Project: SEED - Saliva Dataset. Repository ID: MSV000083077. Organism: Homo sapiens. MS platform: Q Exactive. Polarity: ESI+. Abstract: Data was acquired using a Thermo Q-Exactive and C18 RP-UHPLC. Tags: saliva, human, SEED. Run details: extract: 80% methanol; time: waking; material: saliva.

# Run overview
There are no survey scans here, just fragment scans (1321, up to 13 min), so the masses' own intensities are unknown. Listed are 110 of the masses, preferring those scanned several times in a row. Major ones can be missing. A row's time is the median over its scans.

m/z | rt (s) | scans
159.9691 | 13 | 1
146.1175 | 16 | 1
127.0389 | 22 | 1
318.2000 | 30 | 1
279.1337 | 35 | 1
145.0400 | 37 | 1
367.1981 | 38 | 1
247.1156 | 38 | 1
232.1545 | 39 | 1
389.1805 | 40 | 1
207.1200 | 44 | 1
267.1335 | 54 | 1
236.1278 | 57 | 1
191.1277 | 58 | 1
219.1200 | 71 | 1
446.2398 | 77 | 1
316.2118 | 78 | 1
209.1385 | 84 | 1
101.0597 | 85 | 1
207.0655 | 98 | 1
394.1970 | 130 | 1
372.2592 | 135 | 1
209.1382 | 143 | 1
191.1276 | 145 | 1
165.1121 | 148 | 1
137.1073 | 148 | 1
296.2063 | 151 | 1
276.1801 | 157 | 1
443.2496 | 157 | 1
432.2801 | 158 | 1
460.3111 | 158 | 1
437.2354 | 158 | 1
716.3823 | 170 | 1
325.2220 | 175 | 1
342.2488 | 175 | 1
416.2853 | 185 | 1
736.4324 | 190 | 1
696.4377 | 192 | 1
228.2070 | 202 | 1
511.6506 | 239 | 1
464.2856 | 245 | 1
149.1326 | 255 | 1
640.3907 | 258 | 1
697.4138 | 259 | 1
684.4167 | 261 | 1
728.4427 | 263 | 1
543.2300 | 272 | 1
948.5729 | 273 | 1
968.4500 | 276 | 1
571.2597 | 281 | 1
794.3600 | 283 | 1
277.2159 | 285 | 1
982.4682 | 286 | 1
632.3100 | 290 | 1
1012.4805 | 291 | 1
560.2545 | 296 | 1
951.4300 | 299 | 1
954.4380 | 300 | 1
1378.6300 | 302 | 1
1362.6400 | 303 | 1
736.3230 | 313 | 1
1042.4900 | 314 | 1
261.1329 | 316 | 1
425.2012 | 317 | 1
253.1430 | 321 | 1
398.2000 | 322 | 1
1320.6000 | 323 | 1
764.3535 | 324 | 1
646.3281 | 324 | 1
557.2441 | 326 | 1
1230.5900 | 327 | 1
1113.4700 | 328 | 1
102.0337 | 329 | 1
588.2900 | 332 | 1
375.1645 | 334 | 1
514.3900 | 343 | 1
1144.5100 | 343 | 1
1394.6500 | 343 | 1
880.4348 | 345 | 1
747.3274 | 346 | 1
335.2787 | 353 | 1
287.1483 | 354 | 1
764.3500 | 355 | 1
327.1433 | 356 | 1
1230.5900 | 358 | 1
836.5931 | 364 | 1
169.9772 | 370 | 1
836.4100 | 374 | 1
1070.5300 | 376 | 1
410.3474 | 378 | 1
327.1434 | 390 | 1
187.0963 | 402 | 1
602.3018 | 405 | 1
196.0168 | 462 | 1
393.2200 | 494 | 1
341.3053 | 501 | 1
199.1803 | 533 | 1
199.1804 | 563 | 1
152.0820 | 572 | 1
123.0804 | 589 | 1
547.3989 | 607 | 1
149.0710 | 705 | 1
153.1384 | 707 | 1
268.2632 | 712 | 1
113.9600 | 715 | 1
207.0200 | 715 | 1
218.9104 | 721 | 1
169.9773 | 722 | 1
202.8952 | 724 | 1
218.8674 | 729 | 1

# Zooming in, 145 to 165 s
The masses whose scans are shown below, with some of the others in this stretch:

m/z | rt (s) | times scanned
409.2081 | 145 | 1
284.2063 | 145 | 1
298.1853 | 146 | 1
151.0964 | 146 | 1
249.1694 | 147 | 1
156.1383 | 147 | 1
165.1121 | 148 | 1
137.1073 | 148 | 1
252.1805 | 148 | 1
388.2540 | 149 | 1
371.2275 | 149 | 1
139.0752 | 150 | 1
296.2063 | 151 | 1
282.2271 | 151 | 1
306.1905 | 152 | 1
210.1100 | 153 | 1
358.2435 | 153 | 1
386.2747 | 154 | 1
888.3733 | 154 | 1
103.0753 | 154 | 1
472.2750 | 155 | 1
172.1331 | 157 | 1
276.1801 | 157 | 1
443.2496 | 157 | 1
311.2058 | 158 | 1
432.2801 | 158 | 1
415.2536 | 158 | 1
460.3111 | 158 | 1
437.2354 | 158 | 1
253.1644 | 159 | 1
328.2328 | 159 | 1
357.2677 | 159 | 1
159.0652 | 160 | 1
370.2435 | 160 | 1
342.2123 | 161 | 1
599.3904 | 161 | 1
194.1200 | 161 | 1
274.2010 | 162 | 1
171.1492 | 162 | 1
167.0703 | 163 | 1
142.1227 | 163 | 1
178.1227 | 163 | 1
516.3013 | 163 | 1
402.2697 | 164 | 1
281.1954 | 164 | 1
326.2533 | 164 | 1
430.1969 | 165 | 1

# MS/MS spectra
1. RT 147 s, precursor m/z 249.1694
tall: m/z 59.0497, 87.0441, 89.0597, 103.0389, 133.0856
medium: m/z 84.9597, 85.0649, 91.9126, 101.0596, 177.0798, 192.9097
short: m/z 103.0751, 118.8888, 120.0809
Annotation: Assigned ions: 133.0856 C6H13O3+, 103.0389 C4H7O3+, 89.0597 C4H9O2+, 87.0441 C4H7O2+. C12H25O5+; most likely C12H24O5 as [M+H]+. No structure assigned. Confidence 0.70. Class: Organooxygen compounds.
Chance of each structure for C12H24O5 [M+H]+: 0.06 1,4,7,10,14-pentaoxacycloheptadecane, C1COCCCOCCOCCOCCOC1; 0.05 1,4,7,11,14-pentaoxacycloheptadecane, C1COCCOCCCOCCOCCOC1; 0.89 other

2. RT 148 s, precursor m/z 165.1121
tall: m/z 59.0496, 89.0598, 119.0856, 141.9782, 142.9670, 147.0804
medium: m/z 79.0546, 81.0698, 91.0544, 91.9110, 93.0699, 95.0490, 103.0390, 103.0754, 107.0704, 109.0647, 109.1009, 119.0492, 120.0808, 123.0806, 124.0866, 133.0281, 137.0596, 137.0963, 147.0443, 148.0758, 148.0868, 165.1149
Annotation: Mass differences fit NH3 to 148.0868. Small ions: 148.0868 C8H10N3+, 120.0808 C8H10N+, 107.0704 C4H11O3+, 89.0598 C4H9O2+, 59.0496 C3H7O+. Commonly read as 120.0808 (phenylalanine immonium), 89.0598 (polyethylene glycol unit), though other structures fit.

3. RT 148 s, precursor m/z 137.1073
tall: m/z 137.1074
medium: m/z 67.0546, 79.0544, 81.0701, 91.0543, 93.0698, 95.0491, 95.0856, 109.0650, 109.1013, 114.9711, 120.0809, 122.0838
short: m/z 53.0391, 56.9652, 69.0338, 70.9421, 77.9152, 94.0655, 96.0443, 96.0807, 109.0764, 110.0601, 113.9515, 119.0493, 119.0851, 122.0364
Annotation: Fragments: 120.0809 C8H10N+, 81.0701 C6H9+, 67.0546 C5H7+. C8H13N2+; most likely C8H12N2 as [M+H]+. No structure assigned. Confidence 0.92.
Chance of each structure for C8H12N2 [M+H]+: 0.07 Cc1cc(N)c(N)cc1C; 0.06 2,5-dimethyl-p-phenylenediamine, Cc1cc(N)c(C)cc1N; 0.87 other

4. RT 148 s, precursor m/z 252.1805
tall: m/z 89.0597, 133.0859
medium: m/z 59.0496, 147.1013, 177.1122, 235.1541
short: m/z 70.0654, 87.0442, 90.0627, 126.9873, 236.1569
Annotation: Fragment formulas: 235.1541 C11H23O5+, 133.0859 C6H13O3+, 89.0597 C4H9O2+. The ion is C11H26NO5+. Confidence 1.00.

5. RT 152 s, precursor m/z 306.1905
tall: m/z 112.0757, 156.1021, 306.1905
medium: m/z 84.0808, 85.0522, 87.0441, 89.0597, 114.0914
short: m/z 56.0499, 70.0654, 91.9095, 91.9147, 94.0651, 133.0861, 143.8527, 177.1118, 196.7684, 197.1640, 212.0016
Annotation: C14H28NO6+; most likely C14H27NO6 as [M+H]+. No structure assigned. Confidence 0.81.

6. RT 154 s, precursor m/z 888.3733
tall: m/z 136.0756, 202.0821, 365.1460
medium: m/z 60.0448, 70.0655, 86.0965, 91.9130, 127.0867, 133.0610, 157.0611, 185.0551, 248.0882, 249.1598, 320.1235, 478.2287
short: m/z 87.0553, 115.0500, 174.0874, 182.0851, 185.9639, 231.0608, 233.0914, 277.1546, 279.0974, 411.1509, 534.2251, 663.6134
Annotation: Fragments: 202.0821 C7H12N3O4+, 136.0756 C8H10NO+, 70.0655 C4H8N+, 60.0448 C2H6NO+. C39H54N9O15+; most likely C39H53N9O15 as [M+H]+. No structure assigned. Confidence 0.91.

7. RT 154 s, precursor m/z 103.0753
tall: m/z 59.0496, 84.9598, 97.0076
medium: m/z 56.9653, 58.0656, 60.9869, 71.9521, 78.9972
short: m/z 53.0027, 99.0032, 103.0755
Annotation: The ion is C5H11O2+. Some main peaks are unassigned, so the spectrum may be mixed.

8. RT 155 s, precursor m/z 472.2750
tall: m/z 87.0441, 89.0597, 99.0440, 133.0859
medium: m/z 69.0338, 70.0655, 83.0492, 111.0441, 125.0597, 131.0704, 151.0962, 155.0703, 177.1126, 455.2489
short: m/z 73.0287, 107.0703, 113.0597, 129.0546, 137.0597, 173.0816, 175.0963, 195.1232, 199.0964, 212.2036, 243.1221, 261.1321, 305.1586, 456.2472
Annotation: The ion is C20H42NO11+. Confidence 0.97.

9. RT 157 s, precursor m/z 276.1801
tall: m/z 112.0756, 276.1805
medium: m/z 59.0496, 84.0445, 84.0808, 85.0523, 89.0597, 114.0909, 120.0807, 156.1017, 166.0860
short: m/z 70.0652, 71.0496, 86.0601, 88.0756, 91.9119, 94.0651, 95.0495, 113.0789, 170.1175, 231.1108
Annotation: Fragments: 156.1017 C8H14NO2+, 120.0807 C8H10N+, 112.0756 C6H10NO+, 84.0808 C5H10N+, 84.0445 C4H6NO+, 59.0496 C3H7O+. C13H26NO5+; most likely C13H25NO5 as [M+H]+. No structure assigned. Confidence 0.81.
Chance of each structure for C13H25NO5 [M+H]+: 0.14 2-[2-(2-methoxyethoxy)ethoxy]ethyl piperidine-4-carboxylate, COCCOCCOCCOC(=O)C1CCNCC1; 0.05 COCCOCCOCCOC(=O)C1CCCNC1; 0.81 other

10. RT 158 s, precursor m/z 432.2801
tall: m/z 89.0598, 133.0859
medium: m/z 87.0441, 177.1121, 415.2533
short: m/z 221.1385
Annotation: Fragment formulas: 133.0859 C6H13O3+, 89.0598 C4H9O2+. [M+NH4]+ of C18H38O10, probably Nonaethylene glycol, OCCOCCOCCOCCOCCOCCOCCOCCOCCO. Confidence 0.88.
Chance of each structure for C18H38O10 [M+NH4]+: 0.88 Nonaethylene glycol, OCCOCCOCCOCCOCCOCCOCCOCCOCCO; 0.12 other

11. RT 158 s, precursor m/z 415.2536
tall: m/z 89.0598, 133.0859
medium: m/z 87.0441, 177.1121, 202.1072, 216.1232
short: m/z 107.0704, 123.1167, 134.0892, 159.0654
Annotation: Appears at about the same time as scan 10, and together they fit one molecule, C18H38O10, as [M+NH4]+ there and [M+H]+ here. Peaks explained: 177.1121 C8H17O4+, 133.0859 C6H13O3+, 89.0598 C4H9O2+, 87.0441 C4H7O2+. Formula C18H38O10, ion [M+H]+. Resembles Nonaethylene glycol (OCCOCCOCCOCCOCCOCCOCCOCCOCCO) but not peak for peak; possibly an isomer.

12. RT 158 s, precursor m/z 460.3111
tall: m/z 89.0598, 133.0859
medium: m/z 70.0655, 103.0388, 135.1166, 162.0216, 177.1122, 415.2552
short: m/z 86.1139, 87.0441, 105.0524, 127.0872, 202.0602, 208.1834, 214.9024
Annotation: Assigned ions: 415.2552 C18H39O10+, 177.1122 C8H17O4+, 135.1166 C10H15+, 133.0859 C6H13O3+, 103.0388 C4H7O3+, 89.0598 C4H9O2+. [M+NH4]+ of C20H42O10; best candidate, uncertain: PEG-10EO, CCOCCOCCOCCOCCOCCOCCOCCOCCOCCO. Confidence 0.52.
Chance of each structure for C20H42O10 [M+NH4]+: 0.52 PEG-10EO, CCOCCOCCOCCOCCOCCOCCOCCOCCOCCO; 0.48 other

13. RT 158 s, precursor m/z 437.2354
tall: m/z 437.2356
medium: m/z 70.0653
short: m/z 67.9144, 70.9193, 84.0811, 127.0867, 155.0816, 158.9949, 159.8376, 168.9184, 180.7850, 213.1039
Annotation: Comes out with scan 10, and the two masses fit one molecule, C18H38O10, as [M+NH4]+ there and [M+Na]+ here. From this scan alone: Small ions: 155.0816 C7H11N2O2+, 127.0867 C6H11N2O+, 84.0811 C5H10N+, 70.0653 C4H8N+. Commonly read as 84.0811 (lysine or pipecolate immonium), 70.0653 (proline immonium), though other structures fit.

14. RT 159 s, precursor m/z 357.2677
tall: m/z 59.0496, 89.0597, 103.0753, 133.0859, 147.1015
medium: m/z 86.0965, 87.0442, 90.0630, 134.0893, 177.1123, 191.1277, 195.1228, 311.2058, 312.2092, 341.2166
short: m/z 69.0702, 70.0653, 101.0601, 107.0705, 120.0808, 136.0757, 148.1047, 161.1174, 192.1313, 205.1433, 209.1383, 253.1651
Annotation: Mass differences fit C2H7N to 312.2092. Small ions: 147.1015 C7H15O3+, 133.0859 C6H13O3+, 103.0753 C5H11O2+, 89.0597 C4H9O2+, 59.0496 C3H7O+. Commonly read as 133.0859 (polyethylene glycol unit), 89.0597 (polyethylene glycol unit), though other structures fit.

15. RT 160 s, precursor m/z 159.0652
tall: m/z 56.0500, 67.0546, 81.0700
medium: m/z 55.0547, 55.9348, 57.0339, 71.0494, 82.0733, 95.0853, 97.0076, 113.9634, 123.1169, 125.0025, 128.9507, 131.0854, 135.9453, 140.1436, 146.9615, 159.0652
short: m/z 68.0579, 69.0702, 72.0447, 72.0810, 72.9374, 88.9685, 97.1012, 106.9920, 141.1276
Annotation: Fragments: 81.0700 C6H9+, 67.0546 C5H7+. C7H11O4+; most likely C7H10O4 as [M+H]+. No structure assigned. Confidence 0.80.

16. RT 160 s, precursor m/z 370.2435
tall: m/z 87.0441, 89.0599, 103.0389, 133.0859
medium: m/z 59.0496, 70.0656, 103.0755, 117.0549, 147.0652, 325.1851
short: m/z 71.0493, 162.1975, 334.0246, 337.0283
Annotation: Mass differences fit C2H7N to 325.1851. Fragment formulas: 325.1851 C14H29O8+, 133.0859 C6H13O3+, 103.0389 C4H7O3+, 89.0599 C4H9O2+, 87.0441 C4H7O2+, 59.0496 C3H7O+. Ion formula probably C16H36NO8+. Confidence 0.82.

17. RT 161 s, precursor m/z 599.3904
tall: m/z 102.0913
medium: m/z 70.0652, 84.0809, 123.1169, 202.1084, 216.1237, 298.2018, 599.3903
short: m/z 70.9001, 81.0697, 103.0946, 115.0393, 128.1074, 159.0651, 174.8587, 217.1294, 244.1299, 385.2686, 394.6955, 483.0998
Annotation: Small ions: 123.1169 C9H15+, 102.0913 C5H12NO+, 84.0809 C5H10N+, 70.0652 C4H8N+. Ranked ion formulas (unconfirmed): C31H55N2O9+, score 0.41.

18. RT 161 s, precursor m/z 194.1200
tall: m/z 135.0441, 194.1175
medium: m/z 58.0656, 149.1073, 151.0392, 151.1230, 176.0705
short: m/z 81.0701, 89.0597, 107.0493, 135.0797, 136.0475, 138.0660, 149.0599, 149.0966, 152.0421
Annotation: Small ions: 58.0656 C3H8N+.

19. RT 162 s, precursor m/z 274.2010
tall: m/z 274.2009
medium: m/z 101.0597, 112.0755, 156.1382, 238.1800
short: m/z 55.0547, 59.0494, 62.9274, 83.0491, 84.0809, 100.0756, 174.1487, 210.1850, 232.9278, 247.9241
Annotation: Fragment formulas: 238.1800 C14H24NO2+, 156.1382 C9H18NO+, 112.0755 C6H10NO+, 101.0597 C5H9O2+. The ion is C14H28NO4+. Confidence 1.00.

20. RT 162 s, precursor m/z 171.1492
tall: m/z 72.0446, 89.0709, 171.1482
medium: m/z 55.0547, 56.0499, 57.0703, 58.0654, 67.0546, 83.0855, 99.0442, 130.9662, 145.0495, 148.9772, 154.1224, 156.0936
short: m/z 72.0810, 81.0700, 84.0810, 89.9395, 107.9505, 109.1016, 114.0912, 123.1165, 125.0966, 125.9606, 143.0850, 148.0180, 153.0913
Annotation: Peaks explained: 89.0709 C3H9N2O+, 83.0855 C6H11+, 72.0446 C3H6NO+, 58.0654 C3H8N+, 57.0703 C4H9+, 55.0547 C4H7+. C9H19N2O+; most likely C9H18N2O as [M+H]+. No structure assigned. Confidence 0.86.
Chance of each structure for C9H18N2O [M+H]+: 0.48 3-Cyclohexyl-1,1-dimethylurea, CN(C)C(=O)NC1CCCCC1; 0.52 other

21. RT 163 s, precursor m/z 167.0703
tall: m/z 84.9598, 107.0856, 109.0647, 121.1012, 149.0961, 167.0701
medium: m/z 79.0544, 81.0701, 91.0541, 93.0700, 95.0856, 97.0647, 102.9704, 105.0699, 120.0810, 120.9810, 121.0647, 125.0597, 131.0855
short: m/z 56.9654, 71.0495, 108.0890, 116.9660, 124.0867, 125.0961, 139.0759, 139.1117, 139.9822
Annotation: Mass differences fit C2H2O to 125.0597, C2H2O3 to 93.0700, C3H2O3 to 81.0701. Small ions: 125.0597 C7H9O2+, 109.0647 C7H9O+, 107.0856 C8H11+, 93.0700 C7H9+, 79.0544 C6H7+.

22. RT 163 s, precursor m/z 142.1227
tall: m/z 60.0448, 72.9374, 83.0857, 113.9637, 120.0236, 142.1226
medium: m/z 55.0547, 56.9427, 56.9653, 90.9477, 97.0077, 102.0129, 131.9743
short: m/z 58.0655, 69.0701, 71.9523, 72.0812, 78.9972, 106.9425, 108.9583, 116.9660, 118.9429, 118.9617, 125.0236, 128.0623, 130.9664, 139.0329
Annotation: Ion formula probably C8H16NO+. Another ion of the same compound would help confirm this. Some main peaks are unassigned, so the spectrum may be mixed.

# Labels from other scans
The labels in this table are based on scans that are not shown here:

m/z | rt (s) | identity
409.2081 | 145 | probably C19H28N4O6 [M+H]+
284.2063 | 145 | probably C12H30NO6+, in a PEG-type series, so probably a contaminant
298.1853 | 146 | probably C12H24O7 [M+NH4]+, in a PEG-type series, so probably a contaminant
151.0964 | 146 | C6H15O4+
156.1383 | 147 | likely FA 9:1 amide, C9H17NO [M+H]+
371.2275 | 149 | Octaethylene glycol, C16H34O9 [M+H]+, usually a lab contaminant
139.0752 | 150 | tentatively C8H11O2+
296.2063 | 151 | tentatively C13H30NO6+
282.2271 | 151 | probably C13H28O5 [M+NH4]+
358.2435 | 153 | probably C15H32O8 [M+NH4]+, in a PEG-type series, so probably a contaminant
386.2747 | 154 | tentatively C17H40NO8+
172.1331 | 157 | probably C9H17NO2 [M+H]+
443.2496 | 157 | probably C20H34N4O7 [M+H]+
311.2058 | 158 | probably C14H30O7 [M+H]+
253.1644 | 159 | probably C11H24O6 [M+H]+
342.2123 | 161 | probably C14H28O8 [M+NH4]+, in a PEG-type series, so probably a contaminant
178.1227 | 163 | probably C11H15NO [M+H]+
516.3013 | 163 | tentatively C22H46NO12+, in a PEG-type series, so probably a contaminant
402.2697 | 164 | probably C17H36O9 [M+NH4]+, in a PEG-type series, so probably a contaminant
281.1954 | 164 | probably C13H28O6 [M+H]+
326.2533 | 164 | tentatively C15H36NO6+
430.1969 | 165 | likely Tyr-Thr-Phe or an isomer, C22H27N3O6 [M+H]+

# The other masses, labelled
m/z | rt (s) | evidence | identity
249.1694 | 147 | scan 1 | probably C12H24O5 [M+H]+
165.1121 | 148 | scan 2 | unlabelled
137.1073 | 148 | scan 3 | probably C8H12N2 [M+H]+
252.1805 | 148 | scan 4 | C11H26NO5+
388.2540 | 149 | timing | probably [M+NH4]+ of the molecule that gives 371.2275 (Octaethylene glycol), usually a lab contaminant
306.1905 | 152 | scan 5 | probably C14H27NO6 [M+H]+
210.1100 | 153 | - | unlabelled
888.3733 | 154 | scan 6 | probably C39H53N9O15 [M+H]+
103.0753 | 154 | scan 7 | probably C5H11O2+ (the spectrum may be mixed)
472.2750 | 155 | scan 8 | C20H42NO11+, in a PEG-type series, so probably a contaminant
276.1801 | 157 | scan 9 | probably C13H25NO5 [M+H]+
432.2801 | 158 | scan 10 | likely Nonaethylene glycol, C18H38O10 [M+NH4]+, usually a lab contaminant
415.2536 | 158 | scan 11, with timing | probably [M+H]+ of the molecule that gives 432.2801 (likely Nonaethylene glycol), usually a lab contaminant
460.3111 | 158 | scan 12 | tentatively PEG-10EO, C20H42O10 [M+NH4]+, usually a lab contaminant
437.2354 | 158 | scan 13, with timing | probably [M+Na]+ of the molecule that gives 432.2801 (likely Nonaethylene glycol), usually a lab contaminant
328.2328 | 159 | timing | probably [M+NH4]+ of the molecule that gives 311.2058 (C14H30O7)
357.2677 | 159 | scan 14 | unlabelled
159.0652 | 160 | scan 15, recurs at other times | probably C7H10O4 [M+H]+ (perhaps background, or a peak's tail)
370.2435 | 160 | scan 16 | tentatively C16H36NO8+
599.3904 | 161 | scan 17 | unlabelled
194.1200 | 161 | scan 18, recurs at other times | unlabelled (perhaps background, or a peak's tail)
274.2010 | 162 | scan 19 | C14H28NO4+
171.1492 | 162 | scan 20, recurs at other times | probably C9H18N2O [M+H]+ (perhaps background, or a peak's tail)
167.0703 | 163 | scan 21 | unlabelled
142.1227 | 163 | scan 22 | tentatively C8H16NO+ (the spectrum may be mixed)

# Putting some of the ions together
- At 149 s, 2 masses probably come from one molecule, Octaethylene glycol (C16H34O9), usually a lab contaminant: 371.2275 [M+H]+ and 388.2540 [M+NH4]+.
- At 158 s, 2 masses probably come from one molecule, C14H30O7: 311.2058 [M+H]+ and 328.2328 [M+NH4]+.
- At 158 s, 3 masses probably come from one molecule, likely Nonaethylene glycol (C18H38O10), usually a lab contaminant: 432.2801 [M+NH4]+, 415.2536 [M+H]+ and 437.2354 [M+Na]+.